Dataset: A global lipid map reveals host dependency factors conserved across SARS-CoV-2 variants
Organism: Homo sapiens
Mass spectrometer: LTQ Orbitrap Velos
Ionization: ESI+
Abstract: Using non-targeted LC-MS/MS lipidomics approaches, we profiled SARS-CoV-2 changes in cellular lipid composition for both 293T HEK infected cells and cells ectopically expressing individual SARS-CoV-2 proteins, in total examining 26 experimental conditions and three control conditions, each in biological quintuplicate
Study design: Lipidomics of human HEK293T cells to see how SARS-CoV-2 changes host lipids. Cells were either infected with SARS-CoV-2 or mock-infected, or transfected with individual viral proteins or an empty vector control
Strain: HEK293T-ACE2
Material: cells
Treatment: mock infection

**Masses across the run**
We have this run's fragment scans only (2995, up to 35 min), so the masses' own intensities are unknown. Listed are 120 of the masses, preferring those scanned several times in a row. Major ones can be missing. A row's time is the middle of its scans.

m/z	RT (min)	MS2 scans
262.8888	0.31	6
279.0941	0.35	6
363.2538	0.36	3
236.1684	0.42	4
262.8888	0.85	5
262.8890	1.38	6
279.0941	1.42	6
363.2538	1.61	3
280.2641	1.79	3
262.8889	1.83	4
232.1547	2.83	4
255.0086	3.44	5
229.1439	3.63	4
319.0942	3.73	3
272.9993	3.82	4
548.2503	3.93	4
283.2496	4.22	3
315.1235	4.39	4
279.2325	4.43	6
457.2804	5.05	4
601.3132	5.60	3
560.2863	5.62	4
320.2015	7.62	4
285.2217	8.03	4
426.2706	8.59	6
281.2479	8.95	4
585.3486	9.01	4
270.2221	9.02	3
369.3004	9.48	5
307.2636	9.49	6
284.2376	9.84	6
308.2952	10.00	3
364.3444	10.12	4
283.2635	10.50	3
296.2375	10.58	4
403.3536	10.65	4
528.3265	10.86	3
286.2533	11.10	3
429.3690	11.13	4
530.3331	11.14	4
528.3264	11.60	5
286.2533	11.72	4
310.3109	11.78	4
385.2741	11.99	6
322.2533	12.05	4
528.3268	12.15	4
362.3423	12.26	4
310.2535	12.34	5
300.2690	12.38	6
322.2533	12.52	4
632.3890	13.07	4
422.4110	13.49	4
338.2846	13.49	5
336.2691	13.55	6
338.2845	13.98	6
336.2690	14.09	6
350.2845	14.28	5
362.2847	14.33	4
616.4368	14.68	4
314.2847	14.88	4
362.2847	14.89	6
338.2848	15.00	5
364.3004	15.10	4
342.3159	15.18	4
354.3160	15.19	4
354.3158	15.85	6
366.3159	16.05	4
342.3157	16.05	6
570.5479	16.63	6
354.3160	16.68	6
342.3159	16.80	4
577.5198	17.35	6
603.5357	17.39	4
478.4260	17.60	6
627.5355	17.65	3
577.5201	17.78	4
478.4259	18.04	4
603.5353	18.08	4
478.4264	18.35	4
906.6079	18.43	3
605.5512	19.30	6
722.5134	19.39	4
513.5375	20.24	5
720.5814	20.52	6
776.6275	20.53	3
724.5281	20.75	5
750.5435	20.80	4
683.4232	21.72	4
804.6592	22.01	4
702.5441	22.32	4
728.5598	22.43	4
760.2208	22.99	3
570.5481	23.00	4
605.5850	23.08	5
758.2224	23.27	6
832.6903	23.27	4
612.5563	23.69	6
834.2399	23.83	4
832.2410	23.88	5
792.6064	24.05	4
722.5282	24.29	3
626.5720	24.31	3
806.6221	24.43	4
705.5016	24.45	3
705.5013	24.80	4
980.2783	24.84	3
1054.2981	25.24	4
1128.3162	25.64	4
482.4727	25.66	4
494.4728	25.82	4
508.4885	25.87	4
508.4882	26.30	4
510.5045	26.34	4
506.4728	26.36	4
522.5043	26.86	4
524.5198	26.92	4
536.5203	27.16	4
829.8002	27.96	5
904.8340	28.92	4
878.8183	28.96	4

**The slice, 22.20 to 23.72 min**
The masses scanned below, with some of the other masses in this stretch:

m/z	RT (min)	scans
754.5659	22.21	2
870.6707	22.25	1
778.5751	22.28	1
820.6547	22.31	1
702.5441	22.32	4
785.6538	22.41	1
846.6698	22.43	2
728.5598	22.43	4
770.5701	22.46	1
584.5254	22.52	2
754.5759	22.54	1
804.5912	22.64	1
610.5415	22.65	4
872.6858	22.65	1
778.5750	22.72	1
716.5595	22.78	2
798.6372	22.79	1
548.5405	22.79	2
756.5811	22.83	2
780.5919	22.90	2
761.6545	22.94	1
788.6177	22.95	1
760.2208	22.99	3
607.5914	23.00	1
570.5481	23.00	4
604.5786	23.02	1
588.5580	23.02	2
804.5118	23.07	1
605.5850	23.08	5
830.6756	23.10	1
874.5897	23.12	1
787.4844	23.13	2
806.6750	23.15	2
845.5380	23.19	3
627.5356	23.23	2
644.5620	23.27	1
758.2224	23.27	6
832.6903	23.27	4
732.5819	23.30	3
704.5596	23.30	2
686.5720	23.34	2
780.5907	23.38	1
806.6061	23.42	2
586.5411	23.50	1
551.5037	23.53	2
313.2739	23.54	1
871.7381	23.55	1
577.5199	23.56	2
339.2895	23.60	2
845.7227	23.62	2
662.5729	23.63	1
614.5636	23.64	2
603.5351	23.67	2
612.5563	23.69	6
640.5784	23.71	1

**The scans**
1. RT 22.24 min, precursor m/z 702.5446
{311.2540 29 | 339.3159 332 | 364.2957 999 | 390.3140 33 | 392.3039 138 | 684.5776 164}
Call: Ion formula probably C39H77NO7P+. This scan alone may not settle the call.

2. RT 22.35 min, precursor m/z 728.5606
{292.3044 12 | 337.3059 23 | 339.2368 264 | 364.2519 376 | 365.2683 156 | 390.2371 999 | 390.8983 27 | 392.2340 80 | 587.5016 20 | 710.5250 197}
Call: Ion formula probably C41H79NO7P+.

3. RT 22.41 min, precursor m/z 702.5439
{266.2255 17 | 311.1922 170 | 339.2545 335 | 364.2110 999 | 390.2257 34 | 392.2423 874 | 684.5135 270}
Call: The ion is C39H77NO7P+. This scan alone may not settle the call.

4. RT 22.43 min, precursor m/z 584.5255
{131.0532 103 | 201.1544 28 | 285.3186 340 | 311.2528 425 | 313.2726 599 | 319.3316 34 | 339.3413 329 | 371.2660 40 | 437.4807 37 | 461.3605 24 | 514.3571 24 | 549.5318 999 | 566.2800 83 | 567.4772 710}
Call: Ion formula probably C35H70NO5+. Much of the strong signal is not assigned to this ion.

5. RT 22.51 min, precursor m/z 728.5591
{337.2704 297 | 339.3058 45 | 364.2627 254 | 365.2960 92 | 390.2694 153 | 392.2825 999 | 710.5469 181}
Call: Ion formula probably C41H79NO7P+.

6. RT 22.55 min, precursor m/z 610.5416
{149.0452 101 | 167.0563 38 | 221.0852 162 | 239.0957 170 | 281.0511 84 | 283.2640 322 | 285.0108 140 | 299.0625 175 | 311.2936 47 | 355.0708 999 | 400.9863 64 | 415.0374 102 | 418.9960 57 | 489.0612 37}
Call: Reads as siloxane background ion. Estimated probability 0.95.

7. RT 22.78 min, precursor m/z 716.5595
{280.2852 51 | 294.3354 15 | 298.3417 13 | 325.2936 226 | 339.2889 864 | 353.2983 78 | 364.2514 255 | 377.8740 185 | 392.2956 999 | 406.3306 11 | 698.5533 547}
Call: The ion is C40H79NO7P+.

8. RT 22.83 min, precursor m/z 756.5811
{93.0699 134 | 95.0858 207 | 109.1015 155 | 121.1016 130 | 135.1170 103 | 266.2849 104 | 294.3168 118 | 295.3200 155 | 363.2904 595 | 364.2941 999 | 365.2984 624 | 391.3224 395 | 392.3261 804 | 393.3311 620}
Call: Small ions: 135.1170 C10H15+, 121.1016 C9H13+, 109.1015 C8H13+, 95.0858 C7H11+, 93.0699 C7H9+. Formula: undetermined. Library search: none.

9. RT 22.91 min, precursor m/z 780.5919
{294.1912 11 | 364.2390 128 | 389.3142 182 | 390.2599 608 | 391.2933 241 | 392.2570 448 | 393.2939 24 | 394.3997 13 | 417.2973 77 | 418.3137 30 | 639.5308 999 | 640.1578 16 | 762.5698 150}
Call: Ion formula probably C45H83NO7P+.

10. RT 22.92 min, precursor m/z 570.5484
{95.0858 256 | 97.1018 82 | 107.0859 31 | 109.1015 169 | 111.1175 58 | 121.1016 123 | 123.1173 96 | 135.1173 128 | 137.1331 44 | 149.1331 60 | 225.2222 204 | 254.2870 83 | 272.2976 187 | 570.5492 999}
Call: Ion formula probably C35H72NO4+. This scan alone may not settle the call. Estimated probability 0.51.
Peaks: 95.0858: C7H11+ | 97.1018: C7H13+ | 107.0859: C8H11+ | 109.1015: C8H13+ | 111.1175: C8H15+ | 121.1016: C9H13+ | 123.1173: C9H15+ | 135.1173: C10H15+ | 137.1331: C10H17+ | 149.1331: C11H17+ | 225.2222: C15H29O+ | 570.5492: C35H72NO4+ (precursor)

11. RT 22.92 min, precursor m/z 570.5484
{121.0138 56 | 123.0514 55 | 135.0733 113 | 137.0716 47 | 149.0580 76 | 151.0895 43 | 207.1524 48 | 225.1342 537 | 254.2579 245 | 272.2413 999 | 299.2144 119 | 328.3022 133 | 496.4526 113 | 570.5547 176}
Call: Ion formula probably C35H72NO4+. This scan alone may not settle the call. Much of the strong signal is not assigned to this ion.

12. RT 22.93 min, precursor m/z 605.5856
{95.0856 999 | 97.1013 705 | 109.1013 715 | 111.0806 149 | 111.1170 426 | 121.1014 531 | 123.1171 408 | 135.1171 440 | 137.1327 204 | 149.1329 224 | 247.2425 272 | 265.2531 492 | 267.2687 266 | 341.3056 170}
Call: Small ions: 149.1329 C11H17+, 137.1327 C10H17+, 135.1171 C10H15+, 123.1171 C9H15+, 121.1014 C9H13+, 111.1170 C8H15+, 111.0806 C7H11O+, 109.1013 C8H13+, 97.1013 C7H13+, 95.0856 C7H11+. Tentative formulas, best first: C40H77O3+, score 0.45. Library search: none.

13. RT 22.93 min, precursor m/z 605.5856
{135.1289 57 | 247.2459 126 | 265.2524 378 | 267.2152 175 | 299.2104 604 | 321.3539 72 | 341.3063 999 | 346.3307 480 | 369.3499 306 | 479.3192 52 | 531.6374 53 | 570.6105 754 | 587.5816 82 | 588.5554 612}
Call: Reads as inorganic or metal-containing ion. This scan alone may not settle the call. Estimated probability 0.78.

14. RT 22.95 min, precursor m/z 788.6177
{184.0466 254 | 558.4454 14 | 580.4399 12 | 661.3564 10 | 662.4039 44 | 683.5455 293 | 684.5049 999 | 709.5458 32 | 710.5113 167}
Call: Ion formula probably C44H87NO8P+.

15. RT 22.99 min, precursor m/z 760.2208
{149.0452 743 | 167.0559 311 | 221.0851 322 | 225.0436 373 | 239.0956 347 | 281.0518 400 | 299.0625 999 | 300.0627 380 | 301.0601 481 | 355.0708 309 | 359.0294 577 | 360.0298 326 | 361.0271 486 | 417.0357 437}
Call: Small ions: 149.0452 C5H9O5+. Formula: undetermined. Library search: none.

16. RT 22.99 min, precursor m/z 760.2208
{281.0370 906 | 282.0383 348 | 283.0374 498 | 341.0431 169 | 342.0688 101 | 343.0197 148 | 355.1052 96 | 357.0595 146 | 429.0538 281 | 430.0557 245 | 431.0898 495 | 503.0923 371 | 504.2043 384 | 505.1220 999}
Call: Reads as siloxane background ion. This scan alone may not settle the call. Estimated probability 0.93.

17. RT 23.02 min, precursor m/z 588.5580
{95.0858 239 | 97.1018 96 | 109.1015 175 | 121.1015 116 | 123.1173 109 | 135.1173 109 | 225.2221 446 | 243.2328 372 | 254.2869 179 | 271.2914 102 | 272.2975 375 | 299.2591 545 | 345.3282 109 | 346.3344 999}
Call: Small ions: 135.1173 C10H15+, 123.1173 C9H15+, 121.1015 C9H13+, 109.1015 C8H13+, 97.1018 C7H13+, 95.0858 C7H11+. Formula: undetermined. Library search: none.

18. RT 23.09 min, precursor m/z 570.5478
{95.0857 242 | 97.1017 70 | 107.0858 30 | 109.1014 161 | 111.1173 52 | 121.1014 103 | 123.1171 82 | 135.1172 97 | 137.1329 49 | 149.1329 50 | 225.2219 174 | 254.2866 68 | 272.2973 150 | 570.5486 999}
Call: Small ions: 149.1329 C11H17+, 137.1329 C10H17+, 135.1172 C10H15+, 123.1171 C9H15+, 121.1014 C9H13+, 111.1173 C8H15+, 109.1014 C8H13+, 107.0858 C8H11+, 97.1017 C7H13+, 95.0857 C7H11+. Tentative formulas, best first: C35H72NO4+, score 0.35. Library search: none.

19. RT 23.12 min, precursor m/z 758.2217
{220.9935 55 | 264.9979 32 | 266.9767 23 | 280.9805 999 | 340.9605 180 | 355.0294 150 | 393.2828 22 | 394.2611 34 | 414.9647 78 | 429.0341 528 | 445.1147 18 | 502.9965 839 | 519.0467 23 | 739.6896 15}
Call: Reads as siloxane background ion. This scan alone may not settle the call. Estimated probability 0.93.

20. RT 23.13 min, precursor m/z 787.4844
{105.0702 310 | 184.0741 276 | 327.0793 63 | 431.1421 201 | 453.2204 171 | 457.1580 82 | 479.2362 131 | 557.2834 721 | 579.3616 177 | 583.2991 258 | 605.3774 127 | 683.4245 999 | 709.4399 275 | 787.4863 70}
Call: Losses from the precursor: C6H6 to 709.4399. Small ions: 105.0702 C8H9+. Formula: undetermined. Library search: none.

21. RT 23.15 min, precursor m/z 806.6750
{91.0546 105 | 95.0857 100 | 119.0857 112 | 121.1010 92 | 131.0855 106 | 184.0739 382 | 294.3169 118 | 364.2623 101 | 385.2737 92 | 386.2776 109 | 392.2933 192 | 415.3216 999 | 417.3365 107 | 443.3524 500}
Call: Small ions: 131.0855 C10H11+, 121.1010 C9H13+, 119.0857 C9H11+, 95.0857 C7H11+, 91.0546 C7H7+. Formula: undetermined. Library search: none.

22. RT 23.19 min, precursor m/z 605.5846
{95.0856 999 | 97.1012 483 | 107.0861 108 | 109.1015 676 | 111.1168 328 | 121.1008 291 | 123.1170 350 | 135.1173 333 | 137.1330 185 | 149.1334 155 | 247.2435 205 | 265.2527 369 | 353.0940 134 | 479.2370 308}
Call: Small ions: 149.1334 C11H17+, 137.1330 C10H17+, 135.1173 C10H15+, 123.1170 C9H15+, 111.1168 C8H15+, 109.1015 C8H13+, 107.0861 C8H11+, 97.1012 C7H13+, 95.0856 C7H11+. Formula: undetermined. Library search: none.

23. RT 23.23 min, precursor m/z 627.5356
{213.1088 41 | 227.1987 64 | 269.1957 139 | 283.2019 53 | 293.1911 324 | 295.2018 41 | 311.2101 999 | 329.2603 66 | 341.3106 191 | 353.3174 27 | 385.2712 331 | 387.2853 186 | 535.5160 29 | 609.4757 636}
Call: The ion is C41H71O4+. This scan alone may not settle the call. Much of the strong signal is not assigned to this ion.

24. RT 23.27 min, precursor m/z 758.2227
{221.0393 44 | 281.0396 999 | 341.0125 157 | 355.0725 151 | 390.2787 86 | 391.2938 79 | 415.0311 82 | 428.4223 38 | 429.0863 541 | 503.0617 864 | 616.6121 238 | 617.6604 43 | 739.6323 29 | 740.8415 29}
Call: Reads as siloxane background ion. This scan alone may not settle the call. Estimated probability 0.93.

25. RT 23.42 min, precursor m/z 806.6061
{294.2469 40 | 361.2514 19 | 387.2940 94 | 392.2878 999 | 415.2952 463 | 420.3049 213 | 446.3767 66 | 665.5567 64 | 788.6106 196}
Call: Ion formula probably C47H85NO7P+.

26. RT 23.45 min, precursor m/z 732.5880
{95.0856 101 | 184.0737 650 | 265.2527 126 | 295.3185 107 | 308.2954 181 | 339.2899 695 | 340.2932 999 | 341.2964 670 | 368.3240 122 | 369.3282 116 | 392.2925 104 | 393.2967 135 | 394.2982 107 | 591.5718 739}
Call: Ion formula probably C41H83NO7P+. Estimated probability 0.81. Likely class: Glycerophospholipids.
Peaks: 95.0856: C7H11+ | 184.0737: C5H15NO4P+ | 265.2527: C18H33O+ | 308.2954: C20H38NO+ | 339.2899: C21H39O3+ | 392.2925: C20H43NO4P+ | 591.5718: C39H75O3+

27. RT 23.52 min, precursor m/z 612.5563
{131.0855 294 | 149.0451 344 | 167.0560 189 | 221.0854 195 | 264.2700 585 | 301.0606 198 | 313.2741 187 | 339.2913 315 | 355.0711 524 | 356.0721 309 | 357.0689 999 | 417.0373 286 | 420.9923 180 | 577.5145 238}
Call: Ion formula probably C37H74NO5+.

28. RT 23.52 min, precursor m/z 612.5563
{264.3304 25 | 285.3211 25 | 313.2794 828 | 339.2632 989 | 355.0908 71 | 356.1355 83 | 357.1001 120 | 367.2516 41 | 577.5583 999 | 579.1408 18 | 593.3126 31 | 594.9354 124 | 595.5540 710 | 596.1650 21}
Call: Ion formula probably C37H74NO5+. Much of the strong signal is not assigned to this ion.

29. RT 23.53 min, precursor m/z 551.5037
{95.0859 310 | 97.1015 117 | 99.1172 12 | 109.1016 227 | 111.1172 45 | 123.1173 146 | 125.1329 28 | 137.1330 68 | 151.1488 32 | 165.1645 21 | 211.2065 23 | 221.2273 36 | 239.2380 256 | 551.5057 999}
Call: The ion is C35H67O4+. Estimated probability 1.00. Likely class: Glycerolipids.
Peaks: 95.0859: C7H11+ | 97.1015: C7H13+ | 109.1016: C8H13+ | 111.1172: C8H15+ | 123.1173: C9H15+ | 125.1329: C9H17+ | 137.1330: C10H17+ | 151.1488: C11H19+ | 165.1645: C12H21+ | 211.2065: C14H27O+ | 221.2273: C16H29+ | 239.2380: C16H31O+ | 551.5057: C35H67O4+ (precursor)

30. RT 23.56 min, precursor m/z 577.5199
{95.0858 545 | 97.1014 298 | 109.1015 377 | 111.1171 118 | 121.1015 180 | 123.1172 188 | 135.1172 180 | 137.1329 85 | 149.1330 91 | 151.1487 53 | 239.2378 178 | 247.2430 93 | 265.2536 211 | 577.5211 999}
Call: The ion is C37H69O4+. Estimated probability 1.00. Likely class: Glycerolipids.
Peaks: 95.0858: C7H11+ | 97.1014: C7H13+ | 109.1015: C8H13+ | 111.1171: C8H15+ | 121.1015: C9H13+ | 123.1172: C9H15+ | 135.1172: C10H15+ | 137.1329: C10H17+ | 149.1330: C11H17+ | 151.1487: C11H19+ | 239.2378: C16H31O+ | 247.2430: C18H31+ | 265.2536: C18H33O+ | 577.5211: C37H69O4+ (precursor)

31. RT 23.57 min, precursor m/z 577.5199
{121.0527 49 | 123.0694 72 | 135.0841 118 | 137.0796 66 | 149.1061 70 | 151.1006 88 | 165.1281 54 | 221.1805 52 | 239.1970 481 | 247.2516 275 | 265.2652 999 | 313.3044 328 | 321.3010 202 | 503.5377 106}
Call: The ion is C37H69O4+. This scan alone may not settle the call. Much of the strong signal is not assigned to this ion.

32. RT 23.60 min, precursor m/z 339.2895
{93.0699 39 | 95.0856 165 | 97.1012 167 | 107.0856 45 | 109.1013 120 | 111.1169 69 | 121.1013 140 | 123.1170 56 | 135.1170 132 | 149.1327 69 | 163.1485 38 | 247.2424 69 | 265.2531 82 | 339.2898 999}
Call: Ion C21H39O3+, likely [M+H-H2O]+ of C21H40O4; structure open. Estimated probability 0.84.
Peaks: 93.0699: C7H9+ | 95.0856: C7H11+ | 97.1012: C7H13+ | 107.0856: C8H11+ | 109.1013: C8H13+ | 111.1169: C8H15+ | 121.1013: C9H13+ | 123.1170: C9H15+ | 135.1170: C10H15+ | 149.1327: C11H17+ | 163.1485: C12H19+ | 247.2424: C18H31+ loss of C3H8O3 | 265.2531: C18H33O+ loss of C3H6O2 | 339.2898: C21H39O3+ (precursor)

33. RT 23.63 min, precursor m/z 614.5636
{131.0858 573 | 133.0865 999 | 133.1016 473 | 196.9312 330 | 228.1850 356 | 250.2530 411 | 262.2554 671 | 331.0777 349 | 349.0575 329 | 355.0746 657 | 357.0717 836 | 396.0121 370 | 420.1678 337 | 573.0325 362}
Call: Ion formula probably C37H74NO5+. The selected precursor is its M+2 isotope peak.

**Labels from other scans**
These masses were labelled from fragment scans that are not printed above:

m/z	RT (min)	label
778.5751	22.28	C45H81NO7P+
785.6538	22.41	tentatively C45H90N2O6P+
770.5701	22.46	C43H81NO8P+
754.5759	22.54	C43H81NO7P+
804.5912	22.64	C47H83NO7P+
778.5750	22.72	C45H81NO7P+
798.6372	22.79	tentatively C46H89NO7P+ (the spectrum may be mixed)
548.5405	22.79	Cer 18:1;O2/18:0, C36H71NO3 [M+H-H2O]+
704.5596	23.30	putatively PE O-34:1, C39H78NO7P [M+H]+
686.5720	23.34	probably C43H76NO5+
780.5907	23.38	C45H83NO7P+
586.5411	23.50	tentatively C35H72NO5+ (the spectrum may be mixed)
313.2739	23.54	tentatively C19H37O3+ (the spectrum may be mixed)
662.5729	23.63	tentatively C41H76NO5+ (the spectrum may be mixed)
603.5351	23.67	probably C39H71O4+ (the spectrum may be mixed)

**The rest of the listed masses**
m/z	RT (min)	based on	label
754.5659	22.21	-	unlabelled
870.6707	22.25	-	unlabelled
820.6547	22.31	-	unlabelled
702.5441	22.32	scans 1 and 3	tentatively C39H77NO7P+
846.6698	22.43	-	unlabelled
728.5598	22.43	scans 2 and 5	tentatively C41H79NO7P+
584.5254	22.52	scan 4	tentatively C35H70NO5+ (the spectrum may be mixed)
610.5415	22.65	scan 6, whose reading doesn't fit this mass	unlabelled
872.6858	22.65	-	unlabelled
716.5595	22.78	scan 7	probably C40H79NO7P+
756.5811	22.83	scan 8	unlabelled
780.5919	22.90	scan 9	tentatively C45H83NO7P+
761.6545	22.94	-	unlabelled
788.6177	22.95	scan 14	tentatively C44H87NO8P+
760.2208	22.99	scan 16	probably a siloxane background ion
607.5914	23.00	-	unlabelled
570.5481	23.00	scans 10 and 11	tentatively C35H72NO4+
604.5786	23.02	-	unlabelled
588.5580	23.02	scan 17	unlabelled
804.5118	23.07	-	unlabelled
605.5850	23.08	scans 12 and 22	unlabelled
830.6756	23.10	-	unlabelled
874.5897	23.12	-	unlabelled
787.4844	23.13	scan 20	unlabelled
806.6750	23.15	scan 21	unlabelled
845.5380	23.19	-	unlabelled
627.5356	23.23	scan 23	probably C41H71O4+ (the spectrum may be mixed)
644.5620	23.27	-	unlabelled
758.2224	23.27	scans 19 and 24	probably a siloxane background ion
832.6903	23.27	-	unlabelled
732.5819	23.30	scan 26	tentatively C41H83NO7P+
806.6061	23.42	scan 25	tentatively C47H85NO7P+
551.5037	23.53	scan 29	C35H67O4+
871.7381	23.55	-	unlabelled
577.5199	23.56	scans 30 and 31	C37H69O4+
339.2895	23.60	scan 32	probably C21H40O4 [M+H-H2O]+
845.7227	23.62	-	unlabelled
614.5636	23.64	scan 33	perhaps an isotope peak of C37H74NO5+
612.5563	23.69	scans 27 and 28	tentatively C37H74NO5+
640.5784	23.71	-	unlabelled